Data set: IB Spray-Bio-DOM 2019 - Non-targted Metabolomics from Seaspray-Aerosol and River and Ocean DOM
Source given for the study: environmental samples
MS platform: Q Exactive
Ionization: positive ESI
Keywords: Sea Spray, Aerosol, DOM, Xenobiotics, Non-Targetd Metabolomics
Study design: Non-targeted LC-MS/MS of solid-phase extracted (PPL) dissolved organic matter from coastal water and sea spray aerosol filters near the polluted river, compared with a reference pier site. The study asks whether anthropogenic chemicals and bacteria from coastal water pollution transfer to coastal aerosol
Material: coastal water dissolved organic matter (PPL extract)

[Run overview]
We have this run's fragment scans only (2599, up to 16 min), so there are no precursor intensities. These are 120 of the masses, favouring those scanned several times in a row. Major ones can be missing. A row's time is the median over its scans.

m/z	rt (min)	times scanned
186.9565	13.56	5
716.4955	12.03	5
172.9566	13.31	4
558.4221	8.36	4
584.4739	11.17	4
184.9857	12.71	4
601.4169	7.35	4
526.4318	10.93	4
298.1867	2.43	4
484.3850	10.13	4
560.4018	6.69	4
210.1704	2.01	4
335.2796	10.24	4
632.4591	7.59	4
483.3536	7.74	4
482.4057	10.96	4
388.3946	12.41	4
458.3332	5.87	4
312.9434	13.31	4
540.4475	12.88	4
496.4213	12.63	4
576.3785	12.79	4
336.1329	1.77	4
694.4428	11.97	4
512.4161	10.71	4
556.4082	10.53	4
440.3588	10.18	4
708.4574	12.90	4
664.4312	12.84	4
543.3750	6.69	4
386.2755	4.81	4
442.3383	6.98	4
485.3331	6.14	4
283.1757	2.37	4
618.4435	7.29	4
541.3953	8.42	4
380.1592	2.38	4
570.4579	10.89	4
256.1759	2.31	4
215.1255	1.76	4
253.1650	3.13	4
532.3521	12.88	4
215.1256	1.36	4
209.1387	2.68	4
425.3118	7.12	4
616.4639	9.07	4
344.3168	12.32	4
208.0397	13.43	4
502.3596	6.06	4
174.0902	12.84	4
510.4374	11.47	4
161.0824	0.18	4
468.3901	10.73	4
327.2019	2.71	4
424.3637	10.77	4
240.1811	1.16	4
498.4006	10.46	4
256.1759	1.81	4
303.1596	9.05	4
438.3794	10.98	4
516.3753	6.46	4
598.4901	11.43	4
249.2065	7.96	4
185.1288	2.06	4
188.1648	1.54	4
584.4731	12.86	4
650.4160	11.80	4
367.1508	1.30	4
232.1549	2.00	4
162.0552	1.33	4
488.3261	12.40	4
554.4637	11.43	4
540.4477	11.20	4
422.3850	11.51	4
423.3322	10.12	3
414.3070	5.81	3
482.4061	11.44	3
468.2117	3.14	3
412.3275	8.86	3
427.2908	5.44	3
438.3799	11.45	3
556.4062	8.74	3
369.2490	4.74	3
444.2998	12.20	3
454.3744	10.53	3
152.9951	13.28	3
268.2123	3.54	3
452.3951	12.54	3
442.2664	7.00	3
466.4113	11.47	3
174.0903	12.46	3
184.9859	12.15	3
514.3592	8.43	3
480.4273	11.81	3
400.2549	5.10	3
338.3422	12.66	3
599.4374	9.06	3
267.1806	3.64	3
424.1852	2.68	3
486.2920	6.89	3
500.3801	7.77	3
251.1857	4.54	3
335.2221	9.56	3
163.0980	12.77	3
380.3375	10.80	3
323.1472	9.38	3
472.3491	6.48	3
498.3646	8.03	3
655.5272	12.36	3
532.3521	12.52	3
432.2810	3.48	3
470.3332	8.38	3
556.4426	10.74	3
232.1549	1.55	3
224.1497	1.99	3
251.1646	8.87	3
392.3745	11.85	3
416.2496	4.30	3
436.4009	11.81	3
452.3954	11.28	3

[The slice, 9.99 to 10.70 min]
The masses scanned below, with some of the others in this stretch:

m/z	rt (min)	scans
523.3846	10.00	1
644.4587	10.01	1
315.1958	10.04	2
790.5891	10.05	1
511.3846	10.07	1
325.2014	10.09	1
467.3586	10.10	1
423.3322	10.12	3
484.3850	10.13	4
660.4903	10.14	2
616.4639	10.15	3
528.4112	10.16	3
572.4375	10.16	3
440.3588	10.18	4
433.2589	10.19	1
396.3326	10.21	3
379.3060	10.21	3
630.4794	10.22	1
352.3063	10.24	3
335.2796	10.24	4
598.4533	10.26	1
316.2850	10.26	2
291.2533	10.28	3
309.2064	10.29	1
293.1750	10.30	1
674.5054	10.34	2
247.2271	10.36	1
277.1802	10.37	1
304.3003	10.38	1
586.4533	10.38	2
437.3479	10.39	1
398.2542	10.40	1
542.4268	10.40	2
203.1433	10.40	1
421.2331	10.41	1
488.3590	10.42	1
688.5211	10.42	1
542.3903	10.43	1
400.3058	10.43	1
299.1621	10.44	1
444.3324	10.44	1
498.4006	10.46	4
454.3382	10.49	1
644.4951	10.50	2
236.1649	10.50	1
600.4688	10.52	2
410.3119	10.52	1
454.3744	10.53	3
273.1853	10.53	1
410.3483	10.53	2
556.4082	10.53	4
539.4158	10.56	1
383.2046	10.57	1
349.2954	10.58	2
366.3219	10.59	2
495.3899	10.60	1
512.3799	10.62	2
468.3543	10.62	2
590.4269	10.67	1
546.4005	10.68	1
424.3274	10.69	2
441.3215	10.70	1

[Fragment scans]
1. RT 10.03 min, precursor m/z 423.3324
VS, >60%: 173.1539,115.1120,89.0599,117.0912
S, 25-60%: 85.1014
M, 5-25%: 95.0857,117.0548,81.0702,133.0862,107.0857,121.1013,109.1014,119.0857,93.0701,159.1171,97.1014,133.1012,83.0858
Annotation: Ion C22H47O7+, likely [M+H]+ of C22H46O7; structure open.
Assigned peaks: 173.1539 C10H21O2+; 159.1171 C12H15+; 121.1013 C9H13+; 119.0857 C9H11+; 117.0912 C6H13O2+; 117.0548 C5H9O3+; 115.1120 C7H15O+; 109.1014 C8H13+; 107.0857 C8H11+; 97.1014 C7H13+; 95.0857 C7H11+; 93.0701 C7H9+; 89.0599 C4H9O2+; 85.1014 C6H13+; 83.0858 C6H11+; 81.0702 C6H9+
Candidates for C22H46O7 [M+H]+, with the chance of each: 10% CCCCOCC(C)OCC(C)OCC(C)OCC(C)OCC(C)OCC(C)O; 7% CC(C)COC(C)COC(C)COC(C)COC(C)COC(C)COC(C)CO; 6% CCCCOC(C)COC(C)COC(C)COC(C)COC(C)COC(C)CO; 77% not listed

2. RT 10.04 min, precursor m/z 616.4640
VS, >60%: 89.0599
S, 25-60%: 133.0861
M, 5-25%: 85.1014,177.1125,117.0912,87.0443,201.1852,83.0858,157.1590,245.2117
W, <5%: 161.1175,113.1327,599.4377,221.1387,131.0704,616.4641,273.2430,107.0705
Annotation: Tentatively CCCCCCCCCCOCCOCCOCCOCCOCCOCCOCCOCCOCCOCCO or a related isomer (C30H62O11, [M+NH4]+). Likely class: Organooxygen compounds.
Assigned peaks: 616.4641 C30H66NO11+ (precursor); 245.2117 C14H29O3+; 201.1852 C12H25O2+; 177.1125 C8H17O4+; 161.1175 C8H17O3+; 157.1590 C10H21O+; 117.0912 C6H13O2+; 113.1327 C8H17+; 89.0599 C4H9O2+; 87.0443 C4H7O2+; 85.1014 C6H13+; 83.0858 C6H11+

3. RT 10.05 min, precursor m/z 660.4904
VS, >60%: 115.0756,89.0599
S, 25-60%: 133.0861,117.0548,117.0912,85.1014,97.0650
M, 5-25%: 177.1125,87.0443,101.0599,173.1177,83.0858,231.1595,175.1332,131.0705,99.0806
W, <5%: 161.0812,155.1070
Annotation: Ion C32H70NO12+, likely [M+NH4]+ of C32H66O12; structure open. Likely class: Organooxygen compounds.
Assigned peaks: 231.1595 C12H23O4+; 177.1125 C8H17O4+; 175.1332 C9H19O3+; 173.1177 C9H17O3+; 161.0812 C7H13O4+; 155.1070 C9H15O2+; 131.0705 C6H11O3+; 117.0912 C6H13O2+; 117.0548 C5H9O3+; 115.0756 C6H11O2+; 101.0599 C5H9O2+; 99.0806 C6H11O+; 97.0650 C6H9O+; 89.0599 C4H9O2+; 87.0443 C4H7O2+; 85.1014 C6H13+; 83.0858 C6H11+

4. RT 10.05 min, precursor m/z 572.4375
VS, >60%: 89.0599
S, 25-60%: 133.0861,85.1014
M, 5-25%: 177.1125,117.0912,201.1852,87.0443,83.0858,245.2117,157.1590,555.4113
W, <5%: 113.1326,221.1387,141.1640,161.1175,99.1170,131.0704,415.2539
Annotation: Tentatively CCCCCCCCCCOCCOCCOCCOCCOCCOCCOCCOCCOCCO or a related isomer (C28H58O10, [M+NH4]+).
Assigned peaks: 555.4113 C28H59O10+ (NH3 lost); 245.2117 C14H29O3+; 201.1852 C12H25O2+; 177.1125 C8H17O4+; 157.1590 C10H21O+; 117.0912 C6H13O2+; 113.1326 C8H17+; 89.0599 C4H9O2+; 87.0443 C4H7O2+; 85.1014 C6H13+; 83.0858 C6H11+

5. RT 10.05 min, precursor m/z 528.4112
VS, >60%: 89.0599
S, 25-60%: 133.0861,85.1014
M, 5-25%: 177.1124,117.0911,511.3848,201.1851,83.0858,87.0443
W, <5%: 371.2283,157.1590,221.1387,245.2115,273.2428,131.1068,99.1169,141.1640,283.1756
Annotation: Tentatively CCCCCCCCCCOCCOCCOCCOCCOCCOCCOCCOCCO or a related isomer (C26H54O9, [M+NH4]+). Likely class: Organooxygen compounds.
Assigned peaks: 511.3848 C26H55O9+ (NH3 lost); 371.2283 C16H35O9+; 201.1851 C12H25O2+; 177.1124 C8H17O4+; 117.0911 C6H13O2+; 89.0599 C4H9O2+; 87.0443 C4H7O2+; 85.1014 C6H13+; 83.0858 C6H11+

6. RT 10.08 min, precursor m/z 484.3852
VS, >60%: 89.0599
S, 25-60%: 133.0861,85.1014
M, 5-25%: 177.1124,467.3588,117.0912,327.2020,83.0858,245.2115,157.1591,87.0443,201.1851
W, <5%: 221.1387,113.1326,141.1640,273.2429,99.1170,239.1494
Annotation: Tentatively CCCCCCCCCCOCCOCCOCCOCCOCCOCCOCCO or a related isomer (C24H50O8, [M+NH4]+).
Assigned peaks: 467.3588 C24H51O8+ (NH3 lost); 327.2020 C14H31O8+; 245.2115 C14H29O3+; 221.1387 C10H21O5+; 201.1851 C12H25O2+; 177.1124 C8H17O4+; 157.1591 C10H21O+; 141.1640 C10H21+; 117.0912 C6H13O2+; 113.1326 C8H17+; 89.0599 C4H9O2+; 87.0443 C4H7O2+; 85.1014 C6H13+; 83.0858 C6H11+

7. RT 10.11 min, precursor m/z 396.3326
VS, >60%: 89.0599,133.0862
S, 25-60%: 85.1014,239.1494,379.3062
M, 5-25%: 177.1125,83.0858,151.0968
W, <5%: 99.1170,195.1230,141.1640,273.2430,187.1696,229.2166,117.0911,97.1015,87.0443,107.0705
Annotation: Tentatively 2-[2-[2-[2-(2-decoxyethoxy)ethoxy]ethoxy]ethoxy]ethanol, CCCCCCCCCCOCCOCCOCCOCCOCCO or a related isomer (C20H42O6, [M+NH4]+). Likely class: Organooxygen compounds.
Assigned peaks: 379.3062 C20H43O6+ (NH3 lost); 239.1494 C10H23O6+; 195.1230 C8H19O5+; 177.1125 C8H17O4+; 151.0968 C6H15O4+; 141.1640 C10H21+; 99.1170 C7H15+; 89.0599 C4H9O2+; 85.1014 C6H13+; 83.0858 C6H11+

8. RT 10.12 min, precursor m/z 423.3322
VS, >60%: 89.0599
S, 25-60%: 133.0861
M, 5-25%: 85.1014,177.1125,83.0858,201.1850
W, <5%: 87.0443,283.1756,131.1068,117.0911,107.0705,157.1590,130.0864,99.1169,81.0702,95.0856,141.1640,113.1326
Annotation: Tentatively CCCCCCCCCCOCCOCCOCCOCCOCCOCCO or a related isomer (C22H46O7, [M+H]+). Likely class: Organooxygen compounds.
Assigned peaks: 201.1850 C12H25O2+; 177.1125 C8H17O4+; 89.0599 C4H9O2+; 87.0443 C4H7O2+; 85.1014 C6H13+; 83.0858 C6H11+

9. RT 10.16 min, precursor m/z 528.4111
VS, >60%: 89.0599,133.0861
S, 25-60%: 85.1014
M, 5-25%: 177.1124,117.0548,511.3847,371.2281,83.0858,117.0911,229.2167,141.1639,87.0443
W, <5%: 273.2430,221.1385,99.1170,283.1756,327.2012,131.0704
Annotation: Tentatively CCCCCCCCCCOCCOCCOCCOCCOCCOCCOCCOCCO or a related isomer (C26H54O9, [M+NH4]+). Likely class: Organooxygen compounds.
Assigned peaks: 511.3847 C26H55O9+ (NH3 lost); 371.2281 C16H35O9+; 273.2430 C16H33O3+; 229.2167 C14H29O2+; 221.1385 C10H21O5+; 177.1124 C8H17O4+; 141.1639 C10H21+; 117.0911 C6H13O2+; 117.0548 C5H9O3+; 89.0599 C4H9O2+; 87.0443 C4H7O2+; 85.1014 C6H13+; 83.0858 C6H11+

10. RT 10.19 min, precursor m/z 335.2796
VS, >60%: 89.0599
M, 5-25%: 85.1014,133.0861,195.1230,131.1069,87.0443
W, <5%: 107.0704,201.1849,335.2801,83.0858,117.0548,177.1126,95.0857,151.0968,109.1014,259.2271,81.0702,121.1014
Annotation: Ion C18H39O5+, likely [M+H]+ of C18H38O5; structure open. Likely class: Organooxygen compounds.
Assigned peaks: 335.2801 C18H39O5+ (precursor); 201.1849 C12H25O2+; 195.1230 C8H19O5+; 131.1069 C7H15O2+; 107.0704 C4H11O3+; 87.0443 C4H7O2+; 85.1014 C6H13+

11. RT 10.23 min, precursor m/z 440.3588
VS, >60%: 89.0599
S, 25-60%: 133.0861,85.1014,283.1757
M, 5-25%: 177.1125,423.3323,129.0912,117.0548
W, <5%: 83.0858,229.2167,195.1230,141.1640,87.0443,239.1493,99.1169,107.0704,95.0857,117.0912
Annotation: Comes out with scan 8, and the two masses fit one molecule, C22H46O7, as [M+H]+ there and [M+NH4]+ here. The ion is then C22H50NO7+.
Assigned peaks: 423.3323 C22H47O7+ (NH3 lost); 283.1757 C12H27O7+; 229.2167 C14H29O2+; 195.1230 C8H19O5+; 177.1125 C8H17O4+; 129.0912 C7H13O2+; 117.0548 C5H9O3+; 89.0599 C4H9O2+; 85.1014 C6H13+; 83.0858 C6H11+
Candidates for C22H46O7 [M+NH4]+, with the chance of each: 44% CCCCCCCCCCOCCOCCOCCOCCOCCOCCO; 5% CC(C)CCCCCCCOCCOCCOCCOCCOCCOCCO; 51% not listed

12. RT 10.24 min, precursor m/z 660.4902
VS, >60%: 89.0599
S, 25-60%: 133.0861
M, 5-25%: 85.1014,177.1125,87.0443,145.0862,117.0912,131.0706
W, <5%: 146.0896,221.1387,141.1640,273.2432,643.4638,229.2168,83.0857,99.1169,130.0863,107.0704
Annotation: Tentatively CCCCCCCCCCOCCOCCOCCOCCOCCOCCOCCOCCOCCOCCOCCO or a related isomer (C32H66O12, [M+NH4]+).
Assigned peaks: 177.1125 C8H17O4+; 145.0862 C7H13O3+; 131.0706 C6H11O3+; 117.0912 C6H13O2+; 89.0599 C4H9O2+; 87.0443 C4H7O2+; 85.1014 C6H13+

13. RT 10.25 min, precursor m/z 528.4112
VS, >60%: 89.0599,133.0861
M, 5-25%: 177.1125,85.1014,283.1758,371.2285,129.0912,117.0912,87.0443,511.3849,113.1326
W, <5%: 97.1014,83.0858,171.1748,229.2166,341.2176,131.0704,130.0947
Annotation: Ion C26H58NO9+, likely [M+NH4]+ of C26H54O9; structure open.
Assigned peaks: 511.3849 C26H55O9+ (NH3 lost); 371.2285 C16H35O9+; 283.1758 C12H27O7+; 177.1125 C8H17O4+; 129.0912 C7H13O2+; 117.0912 C6H13O2+; 113.1326 C8H17+; 97.1014 C7H13+; 89.0599 C4H9O2+; 87.0443 C4H7O2+; 85.1014 C6H13+
Candidates for C26H54O9 [M+NH4]+, with the chance of each: 15% CCCCCCCCCCC(O)COCCOCCOCCOCCOCCOCCOCCO; 5% OCCCCCCCCCCCCOCCOCCOCCOCCOCCOCCOCCO (in silico); 3% CCCCCCCCCCCC(O)OCCOCCOCCOCCOCCOCCOCCO (in silico); 77% not listed

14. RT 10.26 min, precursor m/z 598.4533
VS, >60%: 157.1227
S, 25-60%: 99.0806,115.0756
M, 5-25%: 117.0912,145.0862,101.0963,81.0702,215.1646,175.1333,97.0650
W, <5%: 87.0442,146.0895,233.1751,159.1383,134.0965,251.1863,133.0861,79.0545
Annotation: Ion C30H64NO10+, likely [M+NH4]+ of C30H60O10; structure open. Likely class: Organooxygen compounds.
Assigned peaks: 215.1646 C12H23O3+; 175.1333 C9H19O3+; 157.1227 C9H17O2+; 145.0862 C7H13O3+; 117.0912 C6H13O2+; 115.0756 C6H11O2+; 101.0963 C6H13O+; 99.0806 C6H11O+; 97.0650 C6H9O+; 87.0442 C4H7O2+; 81.0702 C6H9+
Candidates for C30H60O10 [M+NH4]+, with the chance of each: 16% C=CCOCC(C)OCC(C)OCC(C)OCC(C)OCC(C)OCC(C)OCC(C)OCC(C)OCC(C)O (in silico); 4% C=CCOC(C)COC(C)COC(C)COC(C)COC(C)COC(C)COC(C)COC(C)COC(C)CO (in silico); 3% 1,5,9,13,17,21,25,29,33,37-decaoxacyclotetracontane, C1COCCCOCCCOCCCOCCCOCCCOCCCOCCCOCCCOCCCOC1; 77% not listed

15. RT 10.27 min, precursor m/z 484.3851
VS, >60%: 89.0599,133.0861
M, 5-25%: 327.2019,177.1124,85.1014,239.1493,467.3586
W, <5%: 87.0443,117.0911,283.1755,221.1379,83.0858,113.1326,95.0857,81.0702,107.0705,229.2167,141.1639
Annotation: Tentatively CCCCCCCCCCOCCOCCOCCOCCOCCOCCOCCO or a related isomer (C24H50O8, [M+NH4]+).
Assigned peaks: 467.3586 C24H51O8+ (NH3 lost); 327.2019 C14H31O8+; 239.1493 C10H23O6+; 177.1124 C8H17O4+; 89.0599 C4H9O2+; 87.0443 C4H7O2+; 85.1014 C6H13+

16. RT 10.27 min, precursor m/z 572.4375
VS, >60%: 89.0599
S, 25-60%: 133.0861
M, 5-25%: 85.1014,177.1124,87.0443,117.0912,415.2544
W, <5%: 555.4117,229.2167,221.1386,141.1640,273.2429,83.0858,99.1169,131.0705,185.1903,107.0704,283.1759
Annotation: Tentatively CCCCCCCCCCOCCOCCOCCOCCOCCOCCOCCOCCOCCO or a related isomer (C28H58O10, [M+NH4]+).
Assigned peaks: 555.4117 C28H59O10+ (NH3 lost); 415.2544 C18H39O10+; 177.1124 C8H17O4+; 117.0912 C6H13O2+; 89.0599 C4H9O2+; 87.0443 C4H7O2+; 85.1014 C6H13+

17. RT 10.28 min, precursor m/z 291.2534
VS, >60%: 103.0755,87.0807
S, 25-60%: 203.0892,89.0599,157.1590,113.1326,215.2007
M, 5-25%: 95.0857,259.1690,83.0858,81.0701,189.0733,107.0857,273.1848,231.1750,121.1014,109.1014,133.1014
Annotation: Ion C16H35O4+, likely [M+H]+ of C16H34O4; structure open.
Assigned peaks: 215.2007 C13H27O2+ (C3H8O2 lost); 157.1590 C10H21O+; 121.1014 C9H13+; 113.1326 C8H17+; 109.1014 C8H13+; 107.0857 C8H11+; 103.0755 C5H11O2+; 95.0857 C7H11+; 87.0807 C5H11O+; 83.0858 C6H11+; 81.0701 C6H9+

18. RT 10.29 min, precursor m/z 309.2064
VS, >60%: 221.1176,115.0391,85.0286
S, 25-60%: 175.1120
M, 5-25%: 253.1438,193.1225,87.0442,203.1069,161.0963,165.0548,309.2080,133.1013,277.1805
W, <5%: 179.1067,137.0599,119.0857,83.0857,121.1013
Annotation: Ion C18H29O4+, likely [M+H]+ of C18H28O4; structure open.
Assigned peaks: 309.2080 C18H29O4+ (precursor); 277.1805 C17H25O3+ (CH4O lost); 253.1438 C14H21O4+ (C4H8 lost); 221.1176 C13H17O3+ (C5H12O lost); 193.1225 C12H17O2+; 179.1067 C11H15O2+; 175.1120 C12H15O+; 165.0548 C9H9O3+; 161.0963 C11H13O+; 137.0599 C8H9O2+; 119.0857 C9H11+; 115.0391 C5H7O3+; 87.0442 C4H7O2+; 85.0286 C4H5O2+

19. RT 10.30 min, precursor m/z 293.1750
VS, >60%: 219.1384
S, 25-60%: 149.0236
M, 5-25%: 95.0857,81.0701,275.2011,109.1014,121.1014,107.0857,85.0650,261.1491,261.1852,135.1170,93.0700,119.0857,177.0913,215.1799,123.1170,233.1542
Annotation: Ion formula C17H25O4+; adduct and structure open. Possibly formed in the source.
Assigned peaks: 261.1491 C16H21O3+ (CH4O lost); 233.1542 C15H21O2+ (C2H4O2 lost); 219.1384 C14H19O2+ (C3H6O2 lost); 215.1799 C16H23+ (CH2O4 lost); 177.0913 C11H13O2+; 149.0236 C8H5O3+; 135.1170 C10H15+; 123.1170 C9H15+; 121.1014 C9H13+; 119.0857 C9H11+; 109.1014 C8H13+; 107.0857 C8H11+; 95.0857 C7H11+; 93.0700 C7H9+; 85.0650 C5H9O+; 81.0701 C6H9+

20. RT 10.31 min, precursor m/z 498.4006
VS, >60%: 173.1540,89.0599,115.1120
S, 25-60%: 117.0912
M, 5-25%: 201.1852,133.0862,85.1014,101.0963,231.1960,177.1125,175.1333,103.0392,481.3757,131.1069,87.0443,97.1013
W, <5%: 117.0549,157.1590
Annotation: Ion C25H56NO8+, likely [M+NH4]+ of C25H52O8; structure open.
Assigned peaks: 481.3757 C25H53O8+ (NH3 lost); 231.1960 C13H27O3+; 201.1852 C12H25O2+; 177.1125 C8H17O4+; 175.1333 C9H19O3+; 173.1540 C10H21O2+; 157.1590 C10H21O+; 131.1069 C7H15O2+; 117.0912 C6H13O2+; 117.0549 C5H9O3+; 115.1120 C7H15O+; 103.0392 C4H7O3+; 101.0963 C6H13O+; 97.1013 C7H13+; 89.0599 C4H9O2+; 87.0443 C4H7O2+; 85.1014 C6H13+

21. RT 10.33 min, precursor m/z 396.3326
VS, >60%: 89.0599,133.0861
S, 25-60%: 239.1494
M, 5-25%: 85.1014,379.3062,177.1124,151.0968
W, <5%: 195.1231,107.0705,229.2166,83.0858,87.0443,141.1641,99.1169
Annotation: Tentatively 2-[2-[2-[2-(2-decoxyethoxy)ethoxy]ethoxy]ethoxy]ethanol, CCCCCCCCCCOCCOCCOCCOCCOCCO or a related isomer (C20H42O6, [M+NH4]+). Likely class: Organooxygen compounds.
Assigned peaks: 379.3062 C20H43O6+ (NH3 lost); 239.1494 C10H23O6+; 195.1231 C8H19O5+; 177.1124 C8H17O4+; 151.0968 C6H15O4+; 89.0599 C4H9O2+; 85.1014 C6H13+

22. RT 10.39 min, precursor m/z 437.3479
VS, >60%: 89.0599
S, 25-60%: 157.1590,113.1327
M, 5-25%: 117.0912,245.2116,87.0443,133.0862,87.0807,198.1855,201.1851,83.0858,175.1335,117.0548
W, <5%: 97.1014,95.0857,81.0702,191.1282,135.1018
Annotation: Ion C23H49O7+, likely [M+H]+ of C23H48O7; structure open. Likely class: Organooxygen compounds.
Assigned peaks: 245.2116 C14H29O3+; 201.1851 C12H25O2+; 175.1335 C9H19O3+; 157.1590 C10H21O+; 117.0912 C6H13O2+; 117.0548 C5H9O3+; 113.1327 C8H17+; 97.1014 C7H13+; 95.0857 C7H11+; 89.0599 C4H9O2+; 87.0807 C5H11O+; 87.0443 C4H7O2+; 83.0858 C6H11+
Candidates for C23H48O7 [M+H]+, with the chance of each: 14% CCCCCCCCOCCOCCOCCOCCOCCOCCOC(C)C; 7% CCCCCCCCOCCOCCOCCOCCOCCOCCOCCC; 79% not listed

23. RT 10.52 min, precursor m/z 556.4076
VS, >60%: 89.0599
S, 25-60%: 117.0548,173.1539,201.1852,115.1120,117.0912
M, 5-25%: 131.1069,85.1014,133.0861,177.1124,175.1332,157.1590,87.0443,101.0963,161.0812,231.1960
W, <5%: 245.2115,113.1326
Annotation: Ion C27H58NO10+, likely [M+NH4]+ of C27H54O10; structure open. This scan alone may not settle the call.
Assigned peaks: 245.2115 C14H29O3+; 231.1960 C13H27O3+; 201.1852 C12H25O2+; 177.1124 C8H17O4+; 175.1332 C9H19O3+; 173.1539 C10H21O2+; 161.0812 C7H13O4+; 157.1590 C10H21O+; 131.1069 C7H15O2+; 117.0912 C6H13O2+; 117.0548 C5H9O3+; 115.1120 C7H15O+; 113.1326 C8H17+; 101.0963 C6H13O+; 89.0599 C4H9O2+; 87.0443 C4H7O2+; 85.1014 C6H13+
Candidates for C27H54O10 [M+NH4]+, with the chance of each: 37% CCCCCCCCCCOCCOCCOCCOCCOCCOCCOCCOCC(=O)OC; 63% not listed

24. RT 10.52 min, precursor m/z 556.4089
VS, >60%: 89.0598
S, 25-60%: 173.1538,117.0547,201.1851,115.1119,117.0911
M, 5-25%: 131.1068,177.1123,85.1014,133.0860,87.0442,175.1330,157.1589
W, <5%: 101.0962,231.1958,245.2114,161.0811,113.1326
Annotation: Low-mass fragments fit 173.1538 C10H21O2+, 157.1589 C10H21O+, 131.1068 C7H15O2+, 117.0911 C6H13O2+, 117.0547 C5H9O3+, 115.1119 C7H15O+, 89.0598 C4H9O2+, 87.0442 C4H7O2+, 85.1014 C6H13+. Often a marker: 89.0598 (polyethylene glycol unit); isomers are possible. Ranked ion formulas (unconfirmed): C26H59N3O7P+ 0.19.

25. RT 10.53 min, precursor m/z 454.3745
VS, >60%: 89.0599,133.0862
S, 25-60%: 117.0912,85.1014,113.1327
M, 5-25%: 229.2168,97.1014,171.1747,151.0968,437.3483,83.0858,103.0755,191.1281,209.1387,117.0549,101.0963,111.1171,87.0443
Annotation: Tentatively CCCCCCCCCCCOCCOCCOCCOCCOCCOCCO or a related isomer (C23H48O7, [M+NH4]+).
Assigned peaks: 437.3483 C23H49O7+ (NH3 lost); 229.2168 C14H29O2+; 209.1387 C9H21O5+; 191.1281 C9H19O4+; 171.1747 C11H23O+; 151.0968 C6H15O4+; 117.0912 C6H13O2+; 117.0549 C5H9O3+; 113.1327 C8H17+; 111.1171 C8H15+; 103.0755 C5H11O2+; 101.0963 C6H13O+; 97.1014 C7H13+; 89.0599 C4H9O2+; 87.0443 C4H7O2+; 85.1014 C6H13+; 83.0858 C6H11+

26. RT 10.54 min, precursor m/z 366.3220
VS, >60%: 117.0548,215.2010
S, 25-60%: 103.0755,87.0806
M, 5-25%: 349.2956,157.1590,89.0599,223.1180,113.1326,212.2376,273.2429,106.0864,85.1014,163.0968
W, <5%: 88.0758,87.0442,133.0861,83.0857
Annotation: Ion formula probably C19H44NO5+.
Assigned peaks: 349.2956 C19H41O5+ (NH3 lost); 273.2429 C16H33O3+; 163.0968 C7H15O4+; 157.1590 C10H21O+; 117.0548 C5H9O3+; 113.1326 C8H17+; 103.0755 C5H11O2+; 87.0806 C5H11O+; 87.0442 C4H7O2+; 85.1014 C6H13+

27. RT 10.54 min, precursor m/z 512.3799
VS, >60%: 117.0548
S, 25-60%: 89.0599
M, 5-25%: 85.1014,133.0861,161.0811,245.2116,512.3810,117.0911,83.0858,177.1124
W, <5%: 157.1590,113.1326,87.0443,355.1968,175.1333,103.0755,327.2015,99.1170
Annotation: [M+NH4]+ of C25H50O9; probably CCCCCCCCCCOCCOCCOCCOCCOCCOCCOCC(=O)OC or a near isomer.
Assigned peaks: 512.3810 C25H54NO9+ (precursor); 245.2116 C14H29O3+; 177.1124 C8H17O4+; 161.0811 C7H13O4+; 157.1590 C10H21O+; 117.0911 C6H13O2+; 117.0548 C5H9O3+; 89.0599 C4H9O2+; 85.1014 C6H13+; 83.0858 C6H11+

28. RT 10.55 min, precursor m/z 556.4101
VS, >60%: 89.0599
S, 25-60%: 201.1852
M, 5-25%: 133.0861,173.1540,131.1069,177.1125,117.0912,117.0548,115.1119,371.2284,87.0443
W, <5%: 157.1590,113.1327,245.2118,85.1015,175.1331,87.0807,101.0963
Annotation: Low-mass fragments fit 173.1540 C10H21O2+, 131.1069 C7H15O2+, 117.0912 C6H13O2+, 117.0548 C5H9O3+, 115.1119 C7H15O+, 89.0599 C4H9O2+, 87.0443 C4H7O2+. Often a marker: 89.0599 (polyethylene glycol unit); isomers are possible.

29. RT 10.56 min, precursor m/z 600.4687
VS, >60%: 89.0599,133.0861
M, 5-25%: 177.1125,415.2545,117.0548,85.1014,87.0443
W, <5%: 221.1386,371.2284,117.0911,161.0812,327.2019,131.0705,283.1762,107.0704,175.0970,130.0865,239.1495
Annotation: [M+NH4]+ of C30H62O10; probably Polidocanol, CCCCCCCCCCCCOCCOCCOCCOCCOCCOCCOCCOCCOCCO or a near isomer. Likely class: Organooxygen compounds.
Assigned peaks: 415.2545 C18H39O10+; 221.1386 C10H21O5+; 177.1125 C8H17O4+; 117.0548 C5H9O3+; 89.0599 C4H9O2+; 87.0443 C4H7O2+; 85.1014 C6H13+

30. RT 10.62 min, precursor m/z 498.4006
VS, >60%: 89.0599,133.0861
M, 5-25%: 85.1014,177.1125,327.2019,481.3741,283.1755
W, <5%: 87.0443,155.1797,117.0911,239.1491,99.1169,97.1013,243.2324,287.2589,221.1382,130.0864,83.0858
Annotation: Tentatively CCCCCCCCCCCOCCOCCOCCOCCOCCOCCOCCO or a related isomer (C25H52O8, [M+NH4]+). Likely class: Organooxygen compounds.
Assigned peaks: 481.3741 C25H53O8+ (NH3 lost); 327.2019 C14H31O8+; 283.1755 C12H27O7+; 177.1125 C8H17O4+; 89.0599 C4H9O2+; 85.1014 C6H13+

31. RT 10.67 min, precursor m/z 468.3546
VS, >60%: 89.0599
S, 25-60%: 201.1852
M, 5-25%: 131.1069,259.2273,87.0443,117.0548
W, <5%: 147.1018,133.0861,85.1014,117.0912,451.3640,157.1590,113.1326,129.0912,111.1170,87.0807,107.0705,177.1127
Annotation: Ion C23H50NO8+, likely [M+NH4]+ of C23H46O8; structure open. This scan alone may not settle the call.
Assigned peaks: 259.2273 C15H31O3+; 201.1852 C12H25O2+; 131.1069 C7H15O2+; 117.0548 C5H9O3+; 89.0599 C4H9O2+; 87.0443 C4H7O2+
Candidates for C23H46O8 [M+NH4]+, with the chance of each: 12% CCCCCCCCCCOCCOCCOCCOCCOCCOCC(=O)OC; 88% not listed

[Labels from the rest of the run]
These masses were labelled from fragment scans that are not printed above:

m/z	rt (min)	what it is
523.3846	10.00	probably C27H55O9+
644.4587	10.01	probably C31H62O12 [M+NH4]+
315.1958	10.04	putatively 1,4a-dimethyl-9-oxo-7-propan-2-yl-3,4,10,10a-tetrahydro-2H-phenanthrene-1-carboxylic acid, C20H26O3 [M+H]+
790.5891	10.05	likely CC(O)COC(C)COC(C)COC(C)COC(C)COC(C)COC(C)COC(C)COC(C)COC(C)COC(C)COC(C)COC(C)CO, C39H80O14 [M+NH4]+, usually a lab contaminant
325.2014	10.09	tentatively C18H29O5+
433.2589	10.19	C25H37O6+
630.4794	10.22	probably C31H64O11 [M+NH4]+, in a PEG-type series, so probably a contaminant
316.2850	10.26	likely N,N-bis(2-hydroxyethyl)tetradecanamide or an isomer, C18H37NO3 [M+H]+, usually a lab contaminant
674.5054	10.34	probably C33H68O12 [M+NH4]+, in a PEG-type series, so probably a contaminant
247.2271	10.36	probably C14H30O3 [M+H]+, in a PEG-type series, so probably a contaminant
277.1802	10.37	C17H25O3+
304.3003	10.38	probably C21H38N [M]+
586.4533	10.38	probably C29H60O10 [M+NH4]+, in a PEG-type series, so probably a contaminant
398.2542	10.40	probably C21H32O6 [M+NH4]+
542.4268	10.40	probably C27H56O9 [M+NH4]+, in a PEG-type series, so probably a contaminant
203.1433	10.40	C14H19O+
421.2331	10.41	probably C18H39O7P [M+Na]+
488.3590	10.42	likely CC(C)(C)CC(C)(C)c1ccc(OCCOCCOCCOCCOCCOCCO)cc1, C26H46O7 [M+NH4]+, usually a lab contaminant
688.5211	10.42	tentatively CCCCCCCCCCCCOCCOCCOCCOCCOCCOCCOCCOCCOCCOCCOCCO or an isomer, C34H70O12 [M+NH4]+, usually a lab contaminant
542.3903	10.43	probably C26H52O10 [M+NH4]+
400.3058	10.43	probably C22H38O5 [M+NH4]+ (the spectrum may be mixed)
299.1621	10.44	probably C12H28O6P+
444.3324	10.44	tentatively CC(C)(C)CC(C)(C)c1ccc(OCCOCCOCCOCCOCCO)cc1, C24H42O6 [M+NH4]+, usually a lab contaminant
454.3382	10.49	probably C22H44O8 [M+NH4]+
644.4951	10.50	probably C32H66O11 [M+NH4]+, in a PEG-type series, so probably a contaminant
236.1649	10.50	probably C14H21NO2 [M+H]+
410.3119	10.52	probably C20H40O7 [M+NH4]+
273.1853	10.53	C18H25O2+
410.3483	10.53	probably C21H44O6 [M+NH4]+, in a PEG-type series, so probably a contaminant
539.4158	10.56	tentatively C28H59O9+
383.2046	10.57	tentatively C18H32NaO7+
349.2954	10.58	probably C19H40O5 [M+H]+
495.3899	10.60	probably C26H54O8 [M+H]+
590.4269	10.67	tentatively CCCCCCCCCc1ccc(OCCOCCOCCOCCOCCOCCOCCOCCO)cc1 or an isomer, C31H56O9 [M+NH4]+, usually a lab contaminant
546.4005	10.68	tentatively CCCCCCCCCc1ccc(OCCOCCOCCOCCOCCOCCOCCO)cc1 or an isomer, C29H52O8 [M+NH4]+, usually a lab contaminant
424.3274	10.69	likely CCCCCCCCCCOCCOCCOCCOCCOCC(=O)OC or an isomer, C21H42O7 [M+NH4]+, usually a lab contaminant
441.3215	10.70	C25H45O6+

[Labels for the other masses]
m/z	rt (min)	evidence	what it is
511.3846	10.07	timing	probably [M+H]+ of the molecule that gives 528.4112 (tentatively CCCCCCCCCCOCCOCCOCCOCCOCCOCCOCCOCCO or an isomer), usually a lab contaminant
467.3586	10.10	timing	probably [M+H]+ of the molecule that gives 484.3850 (tentatively CCCCCCCCCCOCCOCCOCCOCCOCCOCCOCCO or an isomer), usually a lab contaminant
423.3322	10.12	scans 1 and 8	tentatively CCCCCCCCCCOCCOCCOCCOCCOCCOCCO or an isomer, C22H46O7 [M+H]+, usually a lab contaminant
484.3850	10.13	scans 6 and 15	tentatively CCCCCCCCCCOCCOCCOCCOCCOCCOCCOCCO or an isomer, C24H50O8 [M+NH4]+, usually a lab contaminant
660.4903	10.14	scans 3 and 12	tentatively CCCCCCCCCCOCCOCCOCCOCCOCCOCCOCCOCCOCCOCCOCCO or an isomer, C32H66O12 [M+NH4]+, usually a lab contaminant
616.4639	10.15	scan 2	tentatively CCCCCCCCCCOCCOCCOCCOCCOCCOCCOCCOCCOCCOCCO or an isomer, C30H62O11 [M+NH4]+, usually a lab contaminant
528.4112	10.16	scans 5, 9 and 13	tentatively CCCCCCCCCCOCCOCCOCCOCCOCCOCCOCCOCCO or an isomer, C26H54O9 [M+NH4]+, usually a lab contaminant
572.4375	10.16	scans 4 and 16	tentatively CCCCCCCCCCOCCOCCOCCOCCOCCOCCOCCOCCOCCO or an isomer, C28H58O10 [M+NH4]+, usually a lab contaminant
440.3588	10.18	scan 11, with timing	probably [M+NH4]+ of the molecule that gives 423.3322 (tentatively CCCCCCCCCCOCCOCCOCCOCCOCCOCCO or an isomer), usually a lab contaminant
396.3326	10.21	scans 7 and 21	tentatively 2-[2-[2-[2-(2-decoxyethoxy)ethoxy]ethoxy]ethoxy]ethanol or an isomer, C20H42O6 [M+NH4]+, usually a lab contaminant
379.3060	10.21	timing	probably [M+H]+ of the molecule that gives 396.3326 (C20H42O6), usually a lab contaminant
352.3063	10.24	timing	probably [M+NH4]+ of the molecule that gives 335.2796 (C18H38O5), in a PEG-type series, so probably a contaminant
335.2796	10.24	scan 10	probably C18H38O5 [M+H]+, in a PEG-type series, so probably a contaminant
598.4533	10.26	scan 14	probably C30H60O10 [M+NH4]+
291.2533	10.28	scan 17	probably C16H34O4 [M+H]+, in a PEG-type series, so probably a contaminant
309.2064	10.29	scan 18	probably C18H28O4 [M+H]+
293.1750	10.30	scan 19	C17H25O4+
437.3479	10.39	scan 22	probably C23H48O7 [M+H]+
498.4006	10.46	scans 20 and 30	tentatively CCCCCCCCCCCOCCOCCOCCOCCOCCOCCOCCO or an isomer, C25H52O8 [M+NH4]+, usually a lab contaminant
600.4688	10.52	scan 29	likely Polidocanol or an isomer, C30H62O10 [M+NH4]+, usually a lab contaminant
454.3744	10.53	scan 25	tentatively CCCCCCCCCCCOCCOCCOCCOCCOCCOCCO or an isomer, C23H48O7 [M+NH4]+, usually a lab contaminant
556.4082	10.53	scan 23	probably C27H54O10 [M+NH4]+
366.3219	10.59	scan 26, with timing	probably [M+NH4]+ of the molecule that gives 349.2954 (C19H40O5)
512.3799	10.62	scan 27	likely CCCCCCCCCCOCCOCCOCCOCCOCCOCCOCC(=O)OC or an isomer, C25H50O9 [M+NH4]+, usually a lab contaminant
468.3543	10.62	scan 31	probably C23H46O8 [M+NH4]+, in a PEG-type series, so probably a contaminant

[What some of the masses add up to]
- At 10.12 min, 2 masses probably come from one molecule, tentatively CCCCCCCCCCOCCOCCOCCOCCOCCOCCO or an isomer (C22H46O7), usually a lab contaminant: 423.3322 [M+H]+ and 440.3588 [M+NH4]+.
- At 10.13 min, 2 masses probably come from one molecule, tentatively CCCCCCCCCCOCCOCCOCCOCCOCCOCCOCCO or an isomer (C24H50O8), usually a lab contaminant: 484.3850 [M+NH4]+ and 467.3586 [M+H]+.
- At 10.16 min, 2 masses probably come from one molecule, tentatively CCCCCCCCCCOCCOCCOCCOCCOCCOCCOCCOCCO or an isomer (C26H54O9), usually a lab contaminant: 528.4112 [M+NH4]+ and 511.3846 [M+H]+.
- At 10.21 min, 2 masses probably come from one molecule, tentatively 2-[2-[2-[2-(2-decoxyethoxy)ethoxy]ethoxy]ethoxy]ethanol or an isomer (C20H42O6), usually a lab contaminant: 396.3326 [M+NH4]+ and 379.3060 [M+H]+.
- At 10.24 min, 2 masses probably come from one molecule, C18H38O5, in a PEG-type series, so probably a contaminant: 335.2796 [M+H]+ and 352.3063 [M+NH4]+.
- At 10.58 min, 2 masses probably come from one molecule, C19H40O5: 349.2954 [M+H]+ and 366.3219 [M+NH4]+.